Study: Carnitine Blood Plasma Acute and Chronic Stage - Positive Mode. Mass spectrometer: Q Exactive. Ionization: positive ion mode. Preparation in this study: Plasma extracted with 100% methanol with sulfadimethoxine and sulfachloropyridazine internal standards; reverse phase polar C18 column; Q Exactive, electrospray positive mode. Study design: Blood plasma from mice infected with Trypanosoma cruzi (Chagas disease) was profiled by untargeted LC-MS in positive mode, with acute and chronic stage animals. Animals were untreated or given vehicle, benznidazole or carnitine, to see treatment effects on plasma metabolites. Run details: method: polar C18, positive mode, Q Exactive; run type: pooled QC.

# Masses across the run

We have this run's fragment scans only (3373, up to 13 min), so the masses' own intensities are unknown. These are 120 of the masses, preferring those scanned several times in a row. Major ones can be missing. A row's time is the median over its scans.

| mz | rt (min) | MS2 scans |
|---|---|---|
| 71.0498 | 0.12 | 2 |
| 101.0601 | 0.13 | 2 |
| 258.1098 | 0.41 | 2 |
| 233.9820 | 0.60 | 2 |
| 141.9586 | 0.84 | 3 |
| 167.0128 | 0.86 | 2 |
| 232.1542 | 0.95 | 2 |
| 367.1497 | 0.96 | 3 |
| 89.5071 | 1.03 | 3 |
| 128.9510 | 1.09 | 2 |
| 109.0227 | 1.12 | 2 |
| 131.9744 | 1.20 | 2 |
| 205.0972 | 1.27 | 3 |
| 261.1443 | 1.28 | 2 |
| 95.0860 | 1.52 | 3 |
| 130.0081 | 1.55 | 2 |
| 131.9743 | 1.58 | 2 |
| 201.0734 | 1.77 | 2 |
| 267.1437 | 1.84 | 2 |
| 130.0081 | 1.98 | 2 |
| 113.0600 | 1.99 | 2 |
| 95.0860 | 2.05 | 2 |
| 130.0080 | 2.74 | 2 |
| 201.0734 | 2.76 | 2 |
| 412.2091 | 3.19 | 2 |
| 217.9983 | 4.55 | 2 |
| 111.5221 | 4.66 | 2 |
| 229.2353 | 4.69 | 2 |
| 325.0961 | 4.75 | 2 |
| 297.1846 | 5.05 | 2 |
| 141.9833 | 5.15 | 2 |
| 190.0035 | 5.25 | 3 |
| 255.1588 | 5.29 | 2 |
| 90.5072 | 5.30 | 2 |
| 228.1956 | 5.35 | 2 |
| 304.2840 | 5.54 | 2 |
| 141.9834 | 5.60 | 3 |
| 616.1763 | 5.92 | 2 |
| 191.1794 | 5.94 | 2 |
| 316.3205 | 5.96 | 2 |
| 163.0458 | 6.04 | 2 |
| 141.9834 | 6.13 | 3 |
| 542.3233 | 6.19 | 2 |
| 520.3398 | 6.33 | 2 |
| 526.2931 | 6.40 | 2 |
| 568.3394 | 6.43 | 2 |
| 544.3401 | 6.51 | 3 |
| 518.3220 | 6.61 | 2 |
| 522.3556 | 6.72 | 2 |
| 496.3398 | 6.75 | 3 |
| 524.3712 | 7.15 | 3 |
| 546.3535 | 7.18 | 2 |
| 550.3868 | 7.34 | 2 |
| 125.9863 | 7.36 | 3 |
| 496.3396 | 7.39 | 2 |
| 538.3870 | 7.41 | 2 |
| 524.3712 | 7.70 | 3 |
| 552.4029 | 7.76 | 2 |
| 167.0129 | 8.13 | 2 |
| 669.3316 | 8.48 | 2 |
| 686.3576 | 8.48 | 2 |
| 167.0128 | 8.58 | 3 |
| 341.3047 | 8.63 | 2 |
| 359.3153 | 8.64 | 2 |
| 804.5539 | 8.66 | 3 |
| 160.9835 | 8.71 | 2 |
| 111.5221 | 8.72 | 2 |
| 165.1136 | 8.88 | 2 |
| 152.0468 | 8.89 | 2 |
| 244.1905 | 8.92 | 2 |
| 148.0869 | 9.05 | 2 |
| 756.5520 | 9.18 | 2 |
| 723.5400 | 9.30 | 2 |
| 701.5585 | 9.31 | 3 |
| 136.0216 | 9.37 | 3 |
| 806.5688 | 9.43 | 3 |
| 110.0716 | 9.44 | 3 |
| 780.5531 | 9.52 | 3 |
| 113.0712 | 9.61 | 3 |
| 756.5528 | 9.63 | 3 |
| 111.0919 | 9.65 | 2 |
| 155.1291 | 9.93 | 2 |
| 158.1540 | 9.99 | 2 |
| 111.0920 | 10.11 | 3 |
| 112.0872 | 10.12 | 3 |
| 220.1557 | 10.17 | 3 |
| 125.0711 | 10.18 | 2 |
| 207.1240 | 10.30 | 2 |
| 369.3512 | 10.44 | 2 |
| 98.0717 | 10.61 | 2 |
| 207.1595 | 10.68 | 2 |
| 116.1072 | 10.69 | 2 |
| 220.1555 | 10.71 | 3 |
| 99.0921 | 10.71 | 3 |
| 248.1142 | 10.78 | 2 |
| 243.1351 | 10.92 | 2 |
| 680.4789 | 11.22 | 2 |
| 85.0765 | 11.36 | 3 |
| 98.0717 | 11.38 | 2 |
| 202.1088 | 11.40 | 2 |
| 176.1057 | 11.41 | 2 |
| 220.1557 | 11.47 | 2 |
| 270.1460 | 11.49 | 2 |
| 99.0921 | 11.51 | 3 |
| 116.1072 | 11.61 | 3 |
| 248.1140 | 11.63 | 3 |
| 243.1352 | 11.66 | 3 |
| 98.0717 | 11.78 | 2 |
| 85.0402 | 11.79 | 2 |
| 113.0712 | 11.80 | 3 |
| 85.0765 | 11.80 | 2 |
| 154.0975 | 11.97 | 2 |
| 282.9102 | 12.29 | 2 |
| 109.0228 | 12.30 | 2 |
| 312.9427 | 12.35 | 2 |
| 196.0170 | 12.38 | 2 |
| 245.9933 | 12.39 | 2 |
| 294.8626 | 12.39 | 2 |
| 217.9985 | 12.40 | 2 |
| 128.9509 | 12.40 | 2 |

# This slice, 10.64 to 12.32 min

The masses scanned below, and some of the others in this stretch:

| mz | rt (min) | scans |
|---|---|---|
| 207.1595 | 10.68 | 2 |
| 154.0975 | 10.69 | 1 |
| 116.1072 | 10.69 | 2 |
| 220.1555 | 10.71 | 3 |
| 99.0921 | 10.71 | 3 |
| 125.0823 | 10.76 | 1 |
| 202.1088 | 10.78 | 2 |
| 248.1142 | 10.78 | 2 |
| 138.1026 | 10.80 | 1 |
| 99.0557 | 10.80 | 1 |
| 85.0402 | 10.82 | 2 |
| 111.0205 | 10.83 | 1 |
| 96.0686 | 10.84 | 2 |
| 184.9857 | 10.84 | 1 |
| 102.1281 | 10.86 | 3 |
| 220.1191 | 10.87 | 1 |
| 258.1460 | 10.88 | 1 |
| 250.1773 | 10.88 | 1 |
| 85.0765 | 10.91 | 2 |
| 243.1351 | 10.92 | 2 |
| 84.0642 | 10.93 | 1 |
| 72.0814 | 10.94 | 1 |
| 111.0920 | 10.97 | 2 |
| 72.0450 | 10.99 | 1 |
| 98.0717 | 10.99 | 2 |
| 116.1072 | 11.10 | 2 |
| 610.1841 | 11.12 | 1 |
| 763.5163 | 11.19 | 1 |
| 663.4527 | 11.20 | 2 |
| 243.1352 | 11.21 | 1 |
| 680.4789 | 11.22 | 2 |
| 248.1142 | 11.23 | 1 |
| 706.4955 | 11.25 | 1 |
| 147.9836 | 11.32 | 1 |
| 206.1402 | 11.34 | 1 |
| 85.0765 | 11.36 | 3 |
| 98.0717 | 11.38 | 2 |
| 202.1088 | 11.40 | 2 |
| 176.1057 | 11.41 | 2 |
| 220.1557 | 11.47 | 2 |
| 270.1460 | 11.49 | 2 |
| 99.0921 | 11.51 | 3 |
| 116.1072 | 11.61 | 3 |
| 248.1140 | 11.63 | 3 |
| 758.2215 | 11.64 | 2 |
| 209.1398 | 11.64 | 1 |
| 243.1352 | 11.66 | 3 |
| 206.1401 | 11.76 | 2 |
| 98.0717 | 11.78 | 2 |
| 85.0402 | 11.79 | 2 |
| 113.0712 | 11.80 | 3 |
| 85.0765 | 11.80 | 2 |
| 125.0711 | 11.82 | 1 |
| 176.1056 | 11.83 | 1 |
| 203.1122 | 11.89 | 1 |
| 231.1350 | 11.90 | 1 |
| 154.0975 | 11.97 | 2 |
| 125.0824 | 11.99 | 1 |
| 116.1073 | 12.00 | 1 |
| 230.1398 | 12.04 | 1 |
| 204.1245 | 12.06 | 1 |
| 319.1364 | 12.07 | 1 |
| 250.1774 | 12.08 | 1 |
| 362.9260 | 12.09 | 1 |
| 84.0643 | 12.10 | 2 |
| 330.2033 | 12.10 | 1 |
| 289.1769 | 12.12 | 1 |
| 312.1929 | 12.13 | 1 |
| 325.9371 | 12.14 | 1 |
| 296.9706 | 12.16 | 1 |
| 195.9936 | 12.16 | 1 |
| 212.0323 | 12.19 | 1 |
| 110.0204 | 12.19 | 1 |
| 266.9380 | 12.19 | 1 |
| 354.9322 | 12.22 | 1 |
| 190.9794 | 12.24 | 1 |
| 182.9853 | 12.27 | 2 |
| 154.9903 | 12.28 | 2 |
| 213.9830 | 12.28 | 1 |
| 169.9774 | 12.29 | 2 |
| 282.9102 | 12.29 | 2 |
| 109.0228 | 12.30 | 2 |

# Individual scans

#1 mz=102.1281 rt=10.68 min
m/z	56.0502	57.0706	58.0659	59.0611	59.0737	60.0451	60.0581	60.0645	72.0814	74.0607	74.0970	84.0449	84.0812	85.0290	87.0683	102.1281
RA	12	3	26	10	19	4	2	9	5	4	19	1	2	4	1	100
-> Tentatively Triethylamine, CCN(CC)CC (C6H15N, [M+H]+). (p = 0.58).
Possible structures for C6H15N [M+H]+ (probability):
Triethylamine, CCN(CC)CC 0.58
N,N-dimethylbutylamine, CCCCN(C)C 0.04
hexylamine, CCCCCCN 0.03
none of these 0.35
Assigned peaks:
102.1281: precursor
74.0970: C4H12N+ (C2H4 lost)
72.0814: C4H10N+ (C2H6 lost)
58.0659: C3H8N+ (C3H8 lost)
57.0706: C4H9+ (C2H7N lost)

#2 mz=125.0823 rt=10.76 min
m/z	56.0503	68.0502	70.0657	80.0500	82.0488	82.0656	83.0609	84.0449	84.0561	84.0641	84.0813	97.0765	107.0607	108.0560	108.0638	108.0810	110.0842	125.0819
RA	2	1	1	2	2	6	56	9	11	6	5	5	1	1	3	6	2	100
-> Ranked ion formulas (unconfirmed): C5H9N4+ 0.56. Top candidate: [M+H]+ of C5H8N4. Under C5H9N4+: assigned product ions: 84.0561 C3H6N3+, 83.0609 C4H7N2+, 56.0503 C3H6N+.

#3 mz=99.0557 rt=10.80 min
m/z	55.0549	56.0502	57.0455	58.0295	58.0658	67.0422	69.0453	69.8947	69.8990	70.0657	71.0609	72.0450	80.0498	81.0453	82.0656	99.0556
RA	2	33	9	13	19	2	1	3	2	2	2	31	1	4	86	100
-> Likely formula C4H6N2O ([M+H]+, ion C4H7N2O+).

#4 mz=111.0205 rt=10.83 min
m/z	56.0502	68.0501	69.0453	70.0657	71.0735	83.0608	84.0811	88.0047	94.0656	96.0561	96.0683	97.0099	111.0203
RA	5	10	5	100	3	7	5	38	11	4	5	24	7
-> Unknown.

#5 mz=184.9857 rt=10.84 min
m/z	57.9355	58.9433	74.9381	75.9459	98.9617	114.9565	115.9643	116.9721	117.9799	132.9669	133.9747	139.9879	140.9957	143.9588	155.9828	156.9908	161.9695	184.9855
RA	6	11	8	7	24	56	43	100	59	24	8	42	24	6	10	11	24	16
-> Reads as inorganic or metal-containing ion. (p = 0.80)

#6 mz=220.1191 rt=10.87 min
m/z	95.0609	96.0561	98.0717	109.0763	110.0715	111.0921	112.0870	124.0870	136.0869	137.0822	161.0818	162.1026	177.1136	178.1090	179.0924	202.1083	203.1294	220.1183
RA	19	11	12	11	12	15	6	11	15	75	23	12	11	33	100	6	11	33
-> Best ion formula, uncertain: C10H14N5O+. This scan alone may not settle the call. (p = 0.86).
Assigned peaks:
220.1183: precursor
202.1083: C10H12N5+ (H2O lost)
179.0924: C8H11N4O+ (C2H3N lost)
178.1090: C8H12N5+ (C2H2O lost)
162.1026: C9H12N3+ (CH2N2O lost)
161.0818: C8H9N4+ (C2H5NO lost)
137.0822: C6H9N4+ (C4H5NO lost)
136.0869: C7H10N3+ (C3H4N2O lost)
124.0870: C6H10N3+ (C4H4N2O lost)
112.0870: C5H10N3+ (C5H4N2O lost)
111.0921: C6H11N2+ (C4H3N3O lost)
110.0715: C5H8N3+ (C5H6N2O lost)
109.0763: C6H9N2+ (C4H5N3O lost)
98.0717: C4H8N3+ (C6H6N2O lost)
96.0561: C4H6N3+ (C6H8N2O lost)
95.0609: C5H7N2+ (C5H7N3O lost)

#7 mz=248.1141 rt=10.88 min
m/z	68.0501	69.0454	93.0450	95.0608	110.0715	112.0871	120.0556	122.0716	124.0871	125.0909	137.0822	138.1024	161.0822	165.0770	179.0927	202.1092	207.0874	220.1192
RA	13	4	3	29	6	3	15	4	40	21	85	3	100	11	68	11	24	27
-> Best ion formula, uncertain: C11H14N5O2+. (p = 0.61).
Assigned peaks:
220.1192: C10H14N5O+ (CO lost)
207.0874: C9H11N4O2+ (C2H3N lost)
202.1092: C10H12N5+ (CH2O2 lost)
179.0927: C8H11N4O+ (C3H3NO lost)
165.0770: C7H9N4O+ (C4H5NO lost)
161.0822: C8H9N4+ (C3H5NO2 lost)
137.0822: C6H9N4+ (C5H5NO2 lost)
124.0871: C6H10N3+ (C5H4N2O2 lost)
122.0716: C6H8N3+ (C5H6N2O2 lost)
120.0556: C6H6N3+ (C5H8N2O2 lost)
110.0715: C5H8N3+ (C6H6N2O2 lost)
95.0608: C5H7N2+ (C6H7N3O2 lost)
69.0454: C3H5N2+ (C8H9N3O2 lost)
68.0501: C4H6N+ (C7H8N4O2 lost)

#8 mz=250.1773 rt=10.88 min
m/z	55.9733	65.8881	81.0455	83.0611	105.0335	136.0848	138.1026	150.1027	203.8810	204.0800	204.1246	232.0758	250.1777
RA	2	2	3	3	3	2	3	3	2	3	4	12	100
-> Best ion formula, uncertain: C11H20N7+. This scan alone may not settle the call.

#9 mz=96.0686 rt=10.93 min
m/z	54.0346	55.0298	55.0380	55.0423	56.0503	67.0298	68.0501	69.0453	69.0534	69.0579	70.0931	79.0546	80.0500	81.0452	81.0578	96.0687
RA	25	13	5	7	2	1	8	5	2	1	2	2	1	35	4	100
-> By mass alone: 81.0452 C4H5N2+, 69.0453 C3H5N2+, 68.0501 C4H6N+, 55.0298 C2H3N2+, 54.0346 C3H4N+.

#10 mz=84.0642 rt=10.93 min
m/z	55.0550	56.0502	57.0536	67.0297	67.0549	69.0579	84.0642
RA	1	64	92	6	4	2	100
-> Neutral losses: HCN to 57.0536.

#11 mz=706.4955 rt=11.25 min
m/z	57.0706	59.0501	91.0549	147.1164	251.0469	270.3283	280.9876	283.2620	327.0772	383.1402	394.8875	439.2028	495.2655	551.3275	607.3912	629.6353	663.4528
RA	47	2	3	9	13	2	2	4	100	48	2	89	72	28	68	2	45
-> By mass alone: 147.1164 C11H15+, 57.0706 C4H9+.

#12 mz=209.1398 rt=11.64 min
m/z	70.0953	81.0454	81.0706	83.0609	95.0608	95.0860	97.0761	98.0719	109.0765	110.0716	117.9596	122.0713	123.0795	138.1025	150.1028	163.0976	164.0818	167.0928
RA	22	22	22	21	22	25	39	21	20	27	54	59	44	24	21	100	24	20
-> Neutral losses: C3H6 to 167.0928, C2H7N to 164.0818, C2H6O to 163.0976. By mass alone: 150.1028 C8H12N3+, 138.1025 C7H12N3+, 122.0713 C6H8N3+, 110.0716 C5H8N3+, 109.0765 C6H9N2+, 97.0761 C5H9N2+, 95.0608 C5H7N2+, 83.0609 C4H7N2+, 81.0454 C4H5N2+.

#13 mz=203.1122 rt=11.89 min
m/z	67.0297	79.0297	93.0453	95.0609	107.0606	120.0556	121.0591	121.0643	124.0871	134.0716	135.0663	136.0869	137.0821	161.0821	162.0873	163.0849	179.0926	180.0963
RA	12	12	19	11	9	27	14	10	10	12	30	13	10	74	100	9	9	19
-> Ion formula C10H12N5+; adduct and structure open. The selected precursor is its M+1 isotope peak. (p = 0.94)

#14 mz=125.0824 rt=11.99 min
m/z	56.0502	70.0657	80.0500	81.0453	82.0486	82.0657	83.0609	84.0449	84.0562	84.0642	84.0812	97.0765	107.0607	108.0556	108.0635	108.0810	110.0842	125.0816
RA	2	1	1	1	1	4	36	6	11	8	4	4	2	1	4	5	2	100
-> Ranked ion formulas (unconfirmed): C5H9N4+ 0.64. Top candidate: [M+H]+ of C5H8N4. Under C5H9N4+: fragment formulas: 84.0562 C3H6N3+, 83.0609 C4H7N2+, 56.0502 C3H6N+.

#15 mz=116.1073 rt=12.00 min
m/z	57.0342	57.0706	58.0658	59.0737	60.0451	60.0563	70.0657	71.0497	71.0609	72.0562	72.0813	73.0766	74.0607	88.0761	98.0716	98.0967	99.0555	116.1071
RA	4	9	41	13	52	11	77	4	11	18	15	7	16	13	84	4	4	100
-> Ion formula C6H14NO+; adduct and structure open. (p = 1.00).
Assigned peaks:
116.1071: precursor
98.0967: C6H12N+ (H2O lost)
88.0761: C4H10NO+ (C2H4 lost)
74.0607: C3H8NO+ (C3H6 lost)
72.0813: C4H10N+ (C2H4O lost)
71.0497: C4H7O+ (C2H7N lost)
70.0657: C4H8N+ (C2H6O lost)
60.0451: C2H6NO+ (C4H8 lost)
58.0658: C3H8N+ (C3H6O lost)
57.0706: C4H9+ (C2H5NO lost)
57.0342: C3H5O+ (C3H9N lost)

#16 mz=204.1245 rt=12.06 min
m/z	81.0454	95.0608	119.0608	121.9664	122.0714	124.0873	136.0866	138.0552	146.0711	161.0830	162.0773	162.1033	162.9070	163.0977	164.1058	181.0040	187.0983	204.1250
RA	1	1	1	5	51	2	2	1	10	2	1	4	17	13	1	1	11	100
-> Likely formula C10H13N5 ([M+H]+, ion C10H14N5+). (p = 0.72).
Assigned peaks:
204.1250: precursor
187.0983: C10H11N4+ (NH3 lost)
163.0977: C8H11N4+ (C2H3N lost)
162.1033: C9H12N3+ (CH2N2 lost)
161.0830: C8H9N4+ (C2H5N lost)
146.0711: C8H8N3+ (C2H6N2 lost)
136.0866: C7H10N3+ (C3H4N2 lost)
124.0873: C6H10N3+ (C4H4N2 lost)
122.0714: C6H8N3+ (C4H6N2 lost)

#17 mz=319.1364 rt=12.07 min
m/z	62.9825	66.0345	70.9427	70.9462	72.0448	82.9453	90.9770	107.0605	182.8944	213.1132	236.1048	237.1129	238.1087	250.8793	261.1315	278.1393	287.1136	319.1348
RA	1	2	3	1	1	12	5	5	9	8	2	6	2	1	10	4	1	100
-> By mass alone: 107.0605 C6H7N2+, 72.0448 C3H6NO+, 66.0345 C4H4N+.

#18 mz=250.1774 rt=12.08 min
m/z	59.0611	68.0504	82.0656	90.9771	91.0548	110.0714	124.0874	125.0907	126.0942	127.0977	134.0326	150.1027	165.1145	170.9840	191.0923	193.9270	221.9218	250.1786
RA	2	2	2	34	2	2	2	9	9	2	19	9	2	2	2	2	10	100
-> Best ion formula, uncertain: C11H20N7+. This ion alone may not settle the call.

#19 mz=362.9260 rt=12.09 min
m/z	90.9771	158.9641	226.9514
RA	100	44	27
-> Reads as salt cluster ion. (p = 0.80)

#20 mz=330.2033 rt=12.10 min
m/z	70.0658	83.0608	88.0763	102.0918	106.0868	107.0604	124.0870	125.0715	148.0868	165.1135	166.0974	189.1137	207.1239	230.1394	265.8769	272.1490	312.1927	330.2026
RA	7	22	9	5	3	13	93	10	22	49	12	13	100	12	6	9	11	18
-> Neutral losses: H2O to 312.1927. Ranked ion formulas (unconfirmed): C16H24N7O+ 0.51. Top candidate: [M+H]+ of C16H23N7O. Under C16H24N7O+: assigned product ions: 312.1927 C16H22N7+, 207.1239 C10H15N4O+, 189.1137 C10H13N4+, 166.0974 C8H12N3O+, 165.1135 C8H13N4+, 148.0868 C8H10N3+, 125.0715 C6H9N2O+, 124.0870 C6H10N3+, 107.0604 C6H7N2+, 102.0918 C5H12NO+, 88.0763 C4H10NO+, 83.0608 C4H7N2+, 70.0658 C4H8N+.

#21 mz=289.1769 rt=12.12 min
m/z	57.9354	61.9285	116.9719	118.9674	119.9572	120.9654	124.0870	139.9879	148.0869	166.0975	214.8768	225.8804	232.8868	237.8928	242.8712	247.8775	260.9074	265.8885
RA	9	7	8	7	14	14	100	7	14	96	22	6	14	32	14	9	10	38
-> Likely formula C14H20N6O ([M+H]+, ion C14H21N6O+). This scan alone may not settle the call. (p = 0.82).
Assigned peaks:
166.0975: C8H12N3O+ (C6H9N3 lost)
148.0869: C8H10N3+ (C6H11N3O lost)
124.0870: C6H10N3+ (C8H11N3O lost)

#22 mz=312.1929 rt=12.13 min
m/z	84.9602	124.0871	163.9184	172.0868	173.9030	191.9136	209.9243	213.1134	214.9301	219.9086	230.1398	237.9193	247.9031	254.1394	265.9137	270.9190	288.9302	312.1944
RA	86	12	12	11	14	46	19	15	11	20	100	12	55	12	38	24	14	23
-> By mass alone: 124.0871 C6H10N3+.

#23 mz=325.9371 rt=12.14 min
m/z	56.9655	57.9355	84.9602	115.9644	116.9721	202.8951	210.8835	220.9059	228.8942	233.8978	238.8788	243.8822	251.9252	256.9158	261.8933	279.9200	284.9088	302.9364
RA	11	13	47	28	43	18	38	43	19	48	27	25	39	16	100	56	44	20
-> Reads as inorganic or metal-containing ion. (p = 0.80)

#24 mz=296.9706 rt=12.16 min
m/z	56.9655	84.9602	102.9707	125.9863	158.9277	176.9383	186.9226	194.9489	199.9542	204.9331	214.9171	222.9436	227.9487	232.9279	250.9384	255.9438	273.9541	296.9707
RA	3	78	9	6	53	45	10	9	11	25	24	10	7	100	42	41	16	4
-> Reads as inorganic or metal-containing ion. (p = 0.80)

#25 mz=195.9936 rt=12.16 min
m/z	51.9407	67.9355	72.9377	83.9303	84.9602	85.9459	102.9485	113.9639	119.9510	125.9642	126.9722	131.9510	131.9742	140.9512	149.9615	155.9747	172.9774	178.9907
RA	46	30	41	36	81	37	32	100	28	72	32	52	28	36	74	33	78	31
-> Reads as inorganic or metal-containing ion. (p = 0.80)

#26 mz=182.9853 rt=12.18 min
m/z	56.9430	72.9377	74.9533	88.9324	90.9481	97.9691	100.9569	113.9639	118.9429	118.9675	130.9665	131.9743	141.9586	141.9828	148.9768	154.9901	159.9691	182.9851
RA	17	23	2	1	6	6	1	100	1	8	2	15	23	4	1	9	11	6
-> Reads as inorganic or metal-containing ion. (p = 0.80)

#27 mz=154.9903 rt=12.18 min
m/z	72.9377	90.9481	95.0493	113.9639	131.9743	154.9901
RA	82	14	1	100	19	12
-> Reads as inorganic or metal-containing ion. (p = 0.80)

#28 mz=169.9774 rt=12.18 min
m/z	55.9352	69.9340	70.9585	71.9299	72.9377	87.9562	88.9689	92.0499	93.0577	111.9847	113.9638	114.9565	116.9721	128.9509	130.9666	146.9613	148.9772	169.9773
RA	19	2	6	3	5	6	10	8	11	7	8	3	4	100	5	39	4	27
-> Reads as inorganic or metal-containing ion. (p = 0.80)

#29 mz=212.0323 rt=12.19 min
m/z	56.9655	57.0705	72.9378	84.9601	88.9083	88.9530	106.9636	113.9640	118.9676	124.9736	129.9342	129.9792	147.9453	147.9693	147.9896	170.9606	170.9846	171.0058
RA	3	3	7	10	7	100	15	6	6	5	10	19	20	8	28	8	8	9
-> Reads as inorganic or metal-containing ion. (p = 0.80)

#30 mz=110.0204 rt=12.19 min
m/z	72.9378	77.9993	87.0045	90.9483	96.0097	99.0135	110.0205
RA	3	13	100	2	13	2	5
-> Reads as inorganic or metal-containing ion. This scan alone may not settle the call. (p = 0.90)

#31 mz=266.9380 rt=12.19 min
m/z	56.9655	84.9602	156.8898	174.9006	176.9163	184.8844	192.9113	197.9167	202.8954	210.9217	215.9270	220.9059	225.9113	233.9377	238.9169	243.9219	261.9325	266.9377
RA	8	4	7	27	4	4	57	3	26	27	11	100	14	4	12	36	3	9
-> Reads as inorganic or metal-containing ion. (p = 0.80)

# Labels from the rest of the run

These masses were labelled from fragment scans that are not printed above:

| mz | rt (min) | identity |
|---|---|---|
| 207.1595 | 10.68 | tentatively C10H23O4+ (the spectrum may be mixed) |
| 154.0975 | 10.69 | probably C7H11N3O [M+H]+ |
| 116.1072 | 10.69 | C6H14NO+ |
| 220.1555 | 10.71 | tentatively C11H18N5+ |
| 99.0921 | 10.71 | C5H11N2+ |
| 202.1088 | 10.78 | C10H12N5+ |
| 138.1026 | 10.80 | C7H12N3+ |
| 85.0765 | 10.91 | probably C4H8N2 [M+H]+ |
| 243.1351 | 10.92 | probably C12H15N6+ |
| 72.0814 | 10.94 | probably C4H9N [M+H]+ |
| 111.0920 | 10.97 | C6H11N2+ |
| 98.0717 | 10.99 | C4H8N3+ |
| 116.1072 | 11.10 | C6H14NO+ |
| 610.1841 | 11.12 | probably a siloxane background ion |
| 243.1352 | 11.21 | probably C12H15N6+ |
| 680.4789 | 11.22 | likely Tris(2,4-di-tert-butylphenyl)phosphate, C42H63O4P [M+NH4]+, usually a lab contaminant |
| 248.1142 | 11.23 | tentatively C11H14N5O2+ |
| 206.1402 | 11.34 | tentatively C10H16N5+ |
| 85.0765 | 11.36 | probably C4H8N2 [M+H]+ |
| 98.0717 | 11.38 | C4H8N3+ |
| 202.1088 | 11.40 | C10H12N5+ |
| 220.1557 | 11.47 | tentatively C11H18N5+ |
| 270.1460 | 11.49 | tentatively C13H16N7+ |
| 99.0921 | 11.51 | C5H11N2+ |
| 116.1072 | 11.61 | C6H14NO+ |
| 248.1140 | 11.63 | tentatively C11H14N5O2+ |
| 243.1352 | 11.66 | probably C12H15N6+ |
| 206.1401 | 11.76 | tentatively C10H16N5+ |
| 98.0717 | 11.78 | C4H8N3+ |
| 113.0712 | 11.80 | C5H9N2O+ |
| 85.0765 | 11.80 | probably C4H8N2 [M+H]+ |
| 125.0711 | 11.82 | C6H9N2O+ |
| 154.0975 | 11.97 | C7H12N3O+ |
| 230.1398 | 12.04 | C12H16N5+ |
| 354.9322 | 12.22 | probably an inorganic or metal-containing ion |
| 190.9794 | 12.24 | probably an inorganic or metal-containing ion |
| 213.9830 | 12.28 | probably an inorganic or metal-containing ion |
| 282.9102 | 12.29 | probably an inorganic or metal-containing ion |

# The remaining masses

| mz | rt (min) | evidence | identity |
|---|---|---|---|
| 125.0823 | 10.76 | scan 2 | no label |
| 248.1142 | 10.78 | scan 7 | tentatively C11H14N5O2+ |
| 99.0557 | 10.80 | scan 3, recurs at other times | probably C4H6N2O [M+H]+ (perhaps background, or a peak's tail) |
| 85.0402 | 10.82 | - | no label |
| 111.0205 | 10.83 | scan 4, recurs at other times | no label (perhaps background, or a peak's tail) |
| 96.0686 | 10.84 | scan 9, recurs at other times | no label (perhaps background, or a peak's tail) |
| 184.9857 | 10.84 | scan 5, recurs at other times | probably an inorganic or metal-containing ion (perhaps background, or a peak's tail) |
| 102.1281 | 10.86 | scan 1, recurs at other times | tentatively Triethylamine, C6H15N [M+H]+, usually a lab contaminant (perhaps background, or a peak's tail) |
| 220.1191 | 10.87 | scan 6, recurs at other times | tentatively C10H14N5O+ (perhaps background, or a peak's tail) |
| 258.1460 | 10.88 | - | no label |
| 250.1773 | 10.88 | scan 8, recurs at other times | tentatively C11H20N7+ (perhaps background, or a peak's tail) |
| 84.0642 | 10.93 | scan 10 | no label |
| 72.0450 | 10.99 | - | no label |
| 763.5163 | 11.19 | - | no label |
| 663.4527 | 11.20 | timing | probably [M+H]+ of the molecule that gives 680.4789 (likely Tris(2,4-di-tert-butylphenyl)phosphate), usually a lab contaminant |
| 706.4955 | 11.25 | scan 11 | no label |
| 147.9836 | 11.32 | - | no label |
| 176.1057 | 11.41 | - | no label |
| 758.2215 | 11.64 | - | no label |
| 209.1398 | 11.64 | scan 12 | no label |
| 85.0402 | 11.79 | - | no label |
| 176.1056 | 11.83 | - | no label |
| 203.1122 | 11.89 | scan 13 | perhaps an isotope peak of C10H12N5+ |
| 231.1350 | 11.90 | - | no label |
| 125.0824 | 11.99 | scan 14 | no label |
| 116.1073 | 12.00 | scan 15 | C6H14NO+ |
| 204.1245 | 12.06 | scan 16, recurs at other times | probably C10H13N5 [M+H]+ (perhaps background, or a peak's tail) |
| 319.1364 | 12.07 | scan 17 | no label |
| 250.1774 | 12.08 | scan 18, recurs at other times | tentatively C11H20N7+ (perhaps background, or a peak's tail) |
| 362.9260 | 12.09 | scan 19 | probably a salt cluster ion |
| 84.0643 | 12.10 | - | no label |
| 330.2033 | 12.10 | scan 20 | no label |
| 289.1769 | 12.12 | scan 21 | probably C14H20N6O [M+H]+ |
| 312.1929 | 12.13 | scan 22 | no label |
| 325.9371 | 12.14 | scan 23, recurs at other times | probably an inorganic or metal-containing ion (perhaps background, or a peak's tail) |
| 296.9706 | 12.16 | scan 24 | probably an inorganic or metal-containing ion |
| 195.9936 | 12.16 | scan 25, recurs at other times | probably an inorganic or metal-containing ion (perhaps background, or a peak's tail) |
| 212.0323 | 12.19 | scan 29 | probably an inorganic or metal-containing ion |
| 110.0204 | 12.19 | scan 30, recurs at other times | probably an inorganic or metal-containing ion (perhaps background, or a peak's tail) |
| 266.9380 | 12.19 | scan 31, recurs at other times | probably an inorganic or metal-containing ion (perhaps background, or a peak's tail) |
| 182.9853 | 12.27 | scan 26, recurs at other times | probably an inorganic or metal-containing ion (perhaps background, or a peak's tail) |
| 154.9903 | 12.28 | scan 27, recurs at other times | probably an inorganic or metal-containing ion (perhaps background, or a peak's tail) |
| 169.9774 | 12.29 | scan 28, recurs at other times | probably an inorganic or metal-containing ion (perhaps background, or a peak's tail) |
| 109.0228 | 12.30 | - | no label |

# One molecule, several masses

- At 11.22 min, 2 masses probably come from one molecule, likely Tris(2,4-di-tert-butylphenyl)phosphate (C42H63O4P), usually a lab contaminant: 680.4789 [M+NH4]+ and 663.4527 [M+H]+.